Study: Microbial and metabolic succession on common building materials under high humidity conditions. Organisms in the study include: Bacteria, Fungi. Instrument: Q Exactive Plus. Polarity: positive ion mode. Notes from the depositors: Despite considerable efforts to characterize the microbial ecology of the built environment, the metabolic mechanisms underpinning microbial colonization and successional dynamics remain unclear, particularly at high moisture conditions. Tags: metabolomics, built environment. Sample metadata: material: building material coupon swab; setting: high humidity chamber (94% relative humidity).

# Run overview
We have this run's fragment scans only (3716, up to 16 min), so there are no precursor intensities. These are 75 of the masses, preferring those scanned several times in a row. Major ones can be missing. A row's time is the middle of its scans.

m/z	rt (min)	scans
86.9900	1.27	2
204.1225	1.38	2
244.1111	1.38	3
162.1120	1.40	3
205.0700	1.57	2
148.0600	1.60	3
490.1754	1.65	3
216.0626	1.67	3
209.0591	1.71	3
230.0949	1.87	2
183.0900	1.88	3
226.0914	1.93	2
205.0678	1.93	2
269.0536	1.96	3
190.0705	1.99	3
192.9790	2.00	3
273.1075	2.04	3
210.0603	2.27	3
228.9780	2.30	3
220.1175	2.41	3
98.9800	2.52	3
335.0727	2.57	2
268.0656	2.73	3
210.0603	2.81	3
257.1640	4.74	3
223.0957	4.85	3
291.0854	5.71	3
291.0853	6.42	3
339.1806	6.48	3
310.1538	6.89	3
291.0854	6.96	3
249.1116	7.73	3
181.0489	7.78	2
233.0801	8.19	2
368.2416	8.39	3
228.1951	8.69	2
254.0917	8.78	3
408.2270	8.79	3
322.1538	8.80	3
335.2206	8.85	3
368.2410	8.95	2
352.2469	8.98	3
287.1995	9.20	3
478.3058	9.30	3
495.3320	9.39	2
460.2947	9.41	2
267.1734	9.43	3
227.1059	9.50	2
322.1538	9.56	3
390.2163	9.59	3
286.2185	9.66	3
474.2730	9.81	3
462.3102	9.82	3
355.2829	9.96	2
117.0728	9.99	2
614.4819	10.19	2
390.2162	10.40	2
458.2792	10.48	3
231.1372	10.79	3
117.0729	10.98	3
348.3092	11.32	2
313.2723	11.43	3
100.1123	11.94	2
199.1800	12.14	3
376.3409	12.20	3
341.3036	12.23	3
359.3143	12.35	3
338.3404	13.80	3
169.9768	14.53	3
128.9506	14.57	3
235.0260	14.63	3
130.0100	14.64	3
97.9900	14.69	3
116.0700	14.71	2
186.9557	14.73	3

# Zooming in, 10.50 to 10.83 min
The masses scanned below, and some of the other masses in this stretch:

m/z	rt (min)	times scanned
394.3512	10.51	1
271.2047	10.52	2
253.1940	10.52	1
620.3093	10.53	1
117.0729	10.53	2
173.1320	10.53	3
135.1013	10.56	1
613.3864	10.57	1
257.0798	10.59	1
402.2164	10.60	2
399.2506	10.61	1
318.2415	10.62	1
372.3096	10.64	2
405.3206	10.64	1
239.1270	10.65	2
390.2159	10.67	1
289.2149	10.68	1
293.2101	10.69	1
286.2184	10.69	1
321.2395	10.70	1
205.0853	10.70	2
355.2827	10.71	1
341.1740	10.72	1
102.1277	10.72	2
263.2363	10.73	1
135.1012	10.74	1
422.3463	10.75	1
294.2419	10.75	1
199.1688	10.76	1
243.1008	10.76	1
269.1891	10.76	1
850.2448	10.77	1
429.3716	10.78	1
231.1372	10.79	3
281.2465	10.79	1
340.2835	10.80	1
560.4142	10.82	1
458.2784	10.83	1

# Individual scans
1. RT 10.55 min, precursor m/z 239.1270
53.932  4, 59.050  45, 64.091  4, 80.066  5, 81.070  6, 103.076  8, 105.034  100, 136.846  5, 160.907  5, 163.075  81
C13H19O4+; most likely C13H18O4 as [M+H]+. No structure assigned.
Assigned peaks:
  m/z 59.050 C3H7O+ (loss of C10H12O3)
  m/z 81.070 C6H9+ (loss of C7H10O4)
  m/z 103.076 C5H11O2+ (loss of C8H8O2)
  m/z 105.034 C7H5O+ (loss of C6H14O3)
  m/z 163.075 C10H11O2+ (loss of C3H8O2)
Candidates for C13H18O4 [M+H]+, with the chance of each:
  2-[2-(2-methoxyethoxy)ethoxy]-1-phenylethanone, COCCOCCOCC(=O)c1ccccc1 (0.14)
  1-(2-hydroxypropoxy)propan-2-yl benzoate, CC(O)COCC(C)OC(=O)c1ccccc1 (0.09)
  none of these (0.77)

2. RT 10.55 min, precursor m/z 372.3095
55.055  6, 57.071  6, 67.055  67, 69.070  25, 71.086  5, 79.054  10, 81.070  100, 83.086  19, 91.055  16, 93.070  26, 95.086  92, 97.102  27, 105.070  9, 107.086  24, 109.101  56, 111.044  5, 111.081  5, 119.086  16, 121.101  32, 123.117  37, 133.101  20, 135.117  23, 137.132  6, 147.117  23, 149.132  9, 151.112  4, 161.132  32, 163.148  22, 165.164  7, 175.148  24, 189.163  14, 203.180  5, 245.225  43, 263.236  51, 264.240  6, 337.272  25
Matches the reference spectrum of MG 18:2: C21H38O4, ion [M+NH4]+. The chain is known only by its carbons and double bonds.
Assigned peaks:
  m/z 71.086 C5H11+
  m/z 79.054 C6H7+
  m/z 81.070 C6H9+
  m/z 83.086 C6H11+
  m/z 91.055 C7H7+
  m/z 93.070 C7H9+
  m/z 95.086 C7H11+
  m/z 97.102 C7H13+
  m/z 105.070 C8H9+
  m/z 107.086 C8H11+
  m/z 109.101 C8H13+
  m/z 111.081 C7H11O+
  m/z 119.086 C9H11+
  m/z 121.101 C9H13+
  m/z 123.117 C9H15+
  m/z 133.101 C10H13+
  m/z 135.117 C10H15+
  m/z 137.132 C10H17+
  m/z 147.117 C11H15+
  m/z 149.132 C11H17+
  m/z 151.112 C10H15O+
  m/z 161.132 C12H17+
  m/z 163.148 C12H19+
  m/z 165.164 C12H21+
  m/z 175.148 C13H19+
  m/z 189.163 C14H21+
  m/z 203.180 C15H23+
  m/z 245.225 C18H29+
  m/z 263.236 C18H31O+
  m/z 337.272 C21H37O3+ (loss of H2O + NH3)

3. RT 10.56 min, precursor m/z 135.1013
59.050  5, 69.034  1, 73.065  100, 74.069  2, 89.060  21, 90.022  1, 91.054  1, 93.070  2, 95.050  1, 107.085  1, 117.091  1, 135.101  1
The ion is C6H15O3+. Class: Organooxygen compounds.
Assigned peaks:
  m/z 59.050 C3H7O+ (loss of C3H8O2)
  m/z 73.065 C4H9O+ (loss of C2H6O2)
  m/z 89.060 C4H9O2+ (loss of C2H6O)
  m/z 135.101 C6H15O3+ precursor

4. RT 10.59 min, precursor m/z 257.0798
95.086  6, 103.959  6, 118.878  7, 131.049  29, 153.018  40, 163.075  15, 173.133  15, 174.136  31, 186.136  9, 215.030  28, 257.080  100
Tentatively Pinocembrin, O=C1CC(c2ccccc2)Oc2cc(O)cc(O)c21 (C15H12O4, [M+H]+).

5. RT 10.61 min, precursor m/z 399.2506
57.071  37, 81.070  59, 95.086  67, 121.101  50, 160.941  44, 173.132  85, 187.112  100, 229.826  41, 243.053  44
Ion formula probably C25H35O4+. A better scan would help confirm this.
Assigned peaks:
  m/z 57.071 C4H9+
  m/z 81.070 C6H9+
  m/z 95.086 C7H11+
  m/z 121.101 C9H13+
  m/z 173.132 C13H17+
  m/z 187.112 C13H15O+
Candidates, with the chance of each:
  CCC(C(=O)C=C(C)C=CC=C(C)C=CC1=C(C)CCCC1(C)C)C(=O)OC=O as [M+H]+ (0.12)
  CC(C=CC1=C(C)CCCC1(C)C)=CC=CC(C)=CCOC(=O)C(C)=CC(=O)O as [M+H]+ (0.04)
  manoalide, CC(=CCCC1=CCC(C2=CC(=O)OC2O)OC1O)CCC1=C(C)CCCC1(C)C as [M+H-H2O]+ (0.03)
  none of these (0.81)

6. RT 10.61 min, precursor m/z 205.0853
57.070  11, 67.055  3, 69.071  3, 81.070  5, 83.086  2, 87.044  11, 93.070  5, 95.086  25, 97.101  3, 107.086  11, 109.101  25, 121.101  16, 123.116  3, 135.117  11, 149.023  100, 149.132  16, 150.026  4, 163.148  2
The ion is C12H13O3+. Class: Benzene and substituted derivatives.
Assigned peaks:
  m/z 57.070 C4H9+ (loss of C8H4O3)
  m/z 81.070 C6H9+ (loss of C6H4O3)
  m/z 87.044 C4H7O2+ (loss of C8H6O)
  m/z 93.070 C7H9+ (loss of C5H4O3)
  m/z 107.086 C8H11+ (loss of C4H2O3)
  m/z 121.101 C9H13+ (loss of C3O3)
  m/z 149.023 C8H5O3+ (loss of C4H8)

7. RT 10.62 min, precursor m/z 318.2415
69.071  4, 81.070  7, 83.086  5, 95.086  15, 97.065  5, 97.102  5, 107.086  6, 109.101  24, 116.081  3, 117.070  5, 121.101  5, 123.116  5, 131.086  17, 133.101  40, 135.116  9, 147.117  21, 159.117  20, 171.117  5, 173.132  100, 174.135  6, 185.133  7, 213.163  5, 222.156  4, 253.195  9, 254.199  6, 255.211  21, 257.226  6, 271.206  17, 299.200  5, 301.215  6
The ion is C20H32NO2+. Class: Prenol lipids.
Assigned peaks:
  m/z 69.071 C5H9+
  m/z 81.070 C6H9+
  m/z 83.086 C6H11+
  m/z 95.086 C7H11+
  m/z 97.065 C6H9O+
  m/z 97.102 C7H13+
  m/z 107.086 C8H11+
  m/z 109.101 C8H13+
  m/z 117.070 C9H9+
  m/z 121.101 C9H13+ (loss of C11H19NO2)
  m/z 123.116 C9H15+ (loss of C11H17NO2)
  m/z 131.086 C10H11+ (loss of C10H21NO2)
  m/z 133.101 C10H13+ (loss of C10H19NO2)
  m/z 135.116 C10H15+ (loss of C10H17NO2)
  m/z 147.117 C11H15+ (loss of C9H17NO2)
  m/z 159.117 C12H15+ (loss of C8H17NO2)
  m/z 171.117 C13H15+ (loss of C7H17NO2)
  m/z 173.132 C13H17+ (loss of C7H15NO2)
  m/z 185.133 C14H17+ (loss of C6H15NO2)
  m/z 213.163 C16H21+ (loss of C4H11NO2)
  m/z 253.195 C19H25+
  m/z 255.211 C19H27+ (loss of CH5NO2)
  m/z 257.226 C19H29+ (loss of CH3NO2)
  m/z 271.206 C19H27O+ (loss of CH5NO)
  m/z 301.215 C20H29O2+ (loss of NH3)

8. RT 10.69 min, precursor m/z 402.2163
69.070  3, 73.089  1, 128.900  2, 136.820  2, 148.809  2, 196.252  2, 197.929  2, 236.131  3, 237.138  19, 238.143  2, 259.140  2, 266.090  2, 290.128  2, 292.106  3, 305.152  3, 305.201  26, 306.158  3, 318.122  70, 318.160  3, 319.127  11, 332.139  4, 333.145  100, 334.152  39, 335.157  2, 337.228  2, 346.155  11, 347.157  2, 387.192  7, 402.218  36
C25H28N3O2+; most likely C25H27N3O2 as [M+H]+. No structure assigned.
Assigned peaks:
  m/z 237.138 C16H17N2+ (loss of C9H11NO2)
  m/z 305.201 C21H25N2+ (loss of C4H3NO2)
  m/z 318.122 C19H16N3O2+ (loss of C6H12)
  m/z 333.145 C20H19N3O2+•
  m/z 346.155 C21H20N3O2+ (loss of C4H8)
  m/z 402.218 C25H28N3O2+ precursor

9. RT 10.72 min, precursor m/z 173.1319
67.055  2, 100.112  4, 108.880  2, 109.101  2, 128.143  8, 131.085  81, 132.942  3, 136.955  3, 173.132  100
The ion is C13H17+.
Assigned peaks:
  m/z 131.085 C10H11+ (loss of C3H6)
  m/z 173.132 C13H17+ precursor

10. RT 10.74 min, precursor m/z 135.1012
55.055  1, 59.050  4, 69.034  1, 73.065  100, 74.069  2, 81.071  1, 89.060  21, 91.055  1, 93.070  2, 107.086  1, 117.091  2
The ion is C6H15O3+. Class: Organooxygen compounds.
Assigned peaks:
  m/z 73.065 C4H9O+ (loss of C2H6O2)
  m/z 89.060 C4H9O2+ (loss of C2H6O)

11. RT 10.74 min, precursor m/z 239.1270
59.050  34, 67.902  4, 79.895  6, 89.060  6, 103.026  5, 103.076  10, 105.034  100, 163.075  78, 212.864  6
C13H19O4+; most likely C13H18O4 as [M+H]+. No structure assigned.
Assigned peaks:
  m/z 59.050 C3H7O+ (loss of C10H12O3)
  m/z 89.060 C4H9O2+ (loss of C9H10O2)
  m/z 103.076 C5H11O2+ (loss of C8H8O2)
  m/z 105.034 C7H5O+ (loss of C6H14O3)
  m/z 163.075 C10H11O2+ (loss of C3H8O2)
Candidates for C13H18O4 [M+H]+, with the chance of each:
  2-[2-(2-methoxyethoxy)ethoxy]-1-phenylethanone, COCCOCCOCC(=O)c1ccccc1 (0.14)
  1-(2-hydroxypropoxy)propan-2-yl benzoate, CC(O)COCC(C)OC(=O)c1ccccc1 (0.09)
  none of these (0.77)

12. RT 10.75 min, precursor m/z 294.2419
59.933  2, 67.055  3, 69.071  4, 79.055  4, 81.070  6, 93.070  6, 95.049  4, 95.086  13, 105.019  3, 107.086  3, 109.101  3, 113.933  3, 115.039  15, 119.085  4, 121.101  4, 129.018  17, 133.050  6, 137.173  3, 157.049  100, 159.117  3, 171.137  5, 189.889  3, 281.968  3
Small ions: 95.086 C7H11+, 93.070 C7H9+, 81.070 C6H9+. No confident formula. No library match.

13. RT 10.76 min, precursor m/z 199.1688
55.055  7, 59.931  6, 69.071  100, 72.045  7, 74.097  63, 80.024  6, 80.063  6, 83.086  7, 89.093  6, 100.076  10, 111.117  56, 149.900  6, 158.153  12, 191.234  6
C12H23O2+; most likely C12H22O2 as [M+H]+. No structure assigned.
Assigned peaks:
  m/z 55.055 C4H7+ (loss of C8H16O2)
  m/z 69.071 C5H9+ (loss of C7H14O2)
  m/z 83.086 C6H11+ (loss of C6H12O2)
  m/z 111.117 C8H15+ (loss of C4H8O2)

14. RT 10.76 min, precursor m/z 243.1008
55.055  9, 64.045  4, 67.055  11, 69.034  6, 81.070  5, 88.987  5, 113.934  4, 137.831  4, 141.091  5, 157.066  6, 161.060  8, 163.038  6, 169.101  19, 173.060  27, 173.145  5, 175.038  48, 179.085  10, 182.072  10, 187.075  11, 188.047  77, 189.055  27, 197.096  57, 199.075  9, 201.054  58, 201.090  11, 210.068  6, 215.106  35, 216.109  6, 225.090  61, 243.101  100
The ion is C15H15O3+.
Assigned peaks:
  m/z 55.055 C4H7+ (loss of C11H8O3)
  m/z 67.055 C5H7+ (loss of C10H8O3)
  m/z 69.034 C4H5O+ (loss of C11H10O2)
  m/z 81.070 C6H9+ (loss of C9H6O3)
  m/z 157.066 C11H9O+ (loss of C4H6O2)
  m/z 161.060 C10H9O2+ (loss of C5H6O)
  m/z 163.038 C9H7O3+ (loss of C6H8)
  m/z 169.101 C13H13+ (loss of C2H2O3)
  m/z 173.060 C11H9O2+ (loss of C4H6O)
  m/z 175.038 C10H7O3+ (loss of C5H8)
  m/z 179.085 C14H11+ (loss of CH2O2 + H2O)
  m/z 182.072 C13H10O+•
  m/z 187.075 C12H11O2+ (loss of C3H4O)
  m/z 188.047 C11H8O3+•
  m/z 189.055 C11H9O3+ (loss of C4H6)
  m/z 197.096 C14H13O+ (loss of CH2O2)
  m/z 199.075 C13H11O2+ (loss of C2H4O)
  m/z 201.054 C12H9O3+ (loss of C3H6)
  m/z 201.090 C13H13O2+ (loss of C2H2O)
  m/z 215.106 C14H15O2+ (loss of CO)
  m/z 225.090 C15H13O2+ (loss of H2O)
  m/z 243.101 C15H15O3+ precursor

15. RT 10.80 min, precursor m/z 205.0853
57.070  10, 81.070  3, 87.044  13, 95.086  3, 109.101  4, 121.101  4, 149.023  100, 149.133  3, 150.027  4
The ion is C12H13O3+.
Assigned peaks:
  m/z 57.070 C4H9+ (loss of C8H4O3)
  m/z 87.044 C4H7O2+ (loss of C8H6O)
  m/z 121.101 C9H13+ (loss of C3O3)
  m/z 149.023 C8H5O3+ (loss of C4H8)

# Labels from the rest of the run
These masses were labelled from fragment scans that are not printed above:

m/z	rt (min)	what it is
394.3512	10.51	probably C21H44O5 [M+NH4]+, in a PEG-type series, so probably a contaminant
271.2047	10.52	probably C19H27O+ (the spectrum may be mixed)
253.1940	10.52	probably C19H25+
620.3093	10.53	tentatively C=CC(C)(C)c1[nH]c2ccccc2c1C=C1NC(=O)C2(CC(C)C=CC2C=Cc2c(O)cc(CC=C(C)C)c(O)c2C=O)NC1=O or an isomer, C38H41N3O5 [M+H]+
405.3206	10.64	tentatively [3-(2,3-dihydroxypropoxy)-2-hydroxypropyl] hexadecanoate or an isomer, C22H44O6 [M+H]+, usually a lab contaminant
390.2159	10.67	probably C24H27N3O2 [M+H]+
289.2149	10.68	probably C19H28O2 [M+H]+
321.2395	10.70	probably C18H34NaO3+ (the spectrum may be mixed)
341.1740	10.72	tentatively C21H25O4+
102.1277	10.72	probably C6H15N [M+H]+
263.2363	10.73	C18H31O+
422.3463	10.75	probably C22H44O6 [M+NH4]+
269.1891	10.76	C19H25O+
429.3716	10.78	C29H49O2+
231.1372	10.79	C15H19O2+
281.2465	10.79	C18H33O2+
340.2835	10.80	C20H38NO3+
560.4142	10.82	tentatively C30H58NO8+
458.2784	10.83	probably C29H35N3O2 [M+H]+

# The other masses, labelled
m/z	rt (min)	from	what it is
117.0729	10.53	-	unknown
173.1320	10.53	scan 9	C13H17+
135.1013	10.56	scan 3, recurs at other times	C6H15O3+ (perhaps background, or a peak's tail)
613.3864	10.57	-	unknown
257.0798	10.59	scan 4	tentatively Pinocembrin, C15H12O4 [M+H]+
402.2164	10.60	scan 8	probably C25H27N3O2 [M+H]+
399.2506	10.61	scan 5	tentatively C25H35O4+
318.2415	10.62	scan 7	C20H32NO2+
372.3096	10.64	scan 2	putatively MG 18:2, C21H38O4 [M+NH4]+
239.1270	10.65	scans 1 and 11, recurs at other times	probably C13H18O4 [M+H]+ (perhaps background, or a peak's tail)
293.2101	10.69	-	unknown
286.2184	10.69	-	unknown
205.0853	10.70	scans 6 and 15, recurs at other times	C12H13O3+ (perhaps background, or a peak's tail)
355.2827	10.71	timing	probably [M+H]+ of the molecule that gives 372.3096 (putatively MG 18:2)
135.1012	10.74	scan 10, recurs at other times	C6H15O3+ (perhaps background, or a peak's tail)
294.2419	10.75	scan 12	unknown
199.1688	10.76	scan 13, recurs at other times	probably C12H22O2 [M+H]+ (perhaps background, or a peak's tail)
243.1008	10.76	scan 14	C15H15O3+
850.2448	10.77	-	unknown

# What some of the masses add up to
- At 10.64 min, 2 masses probably come from one molecule, putatively MG 18:2 (C21H38O4): 372.3096 [M+NH4]+ and 355.2827 [M+H]+.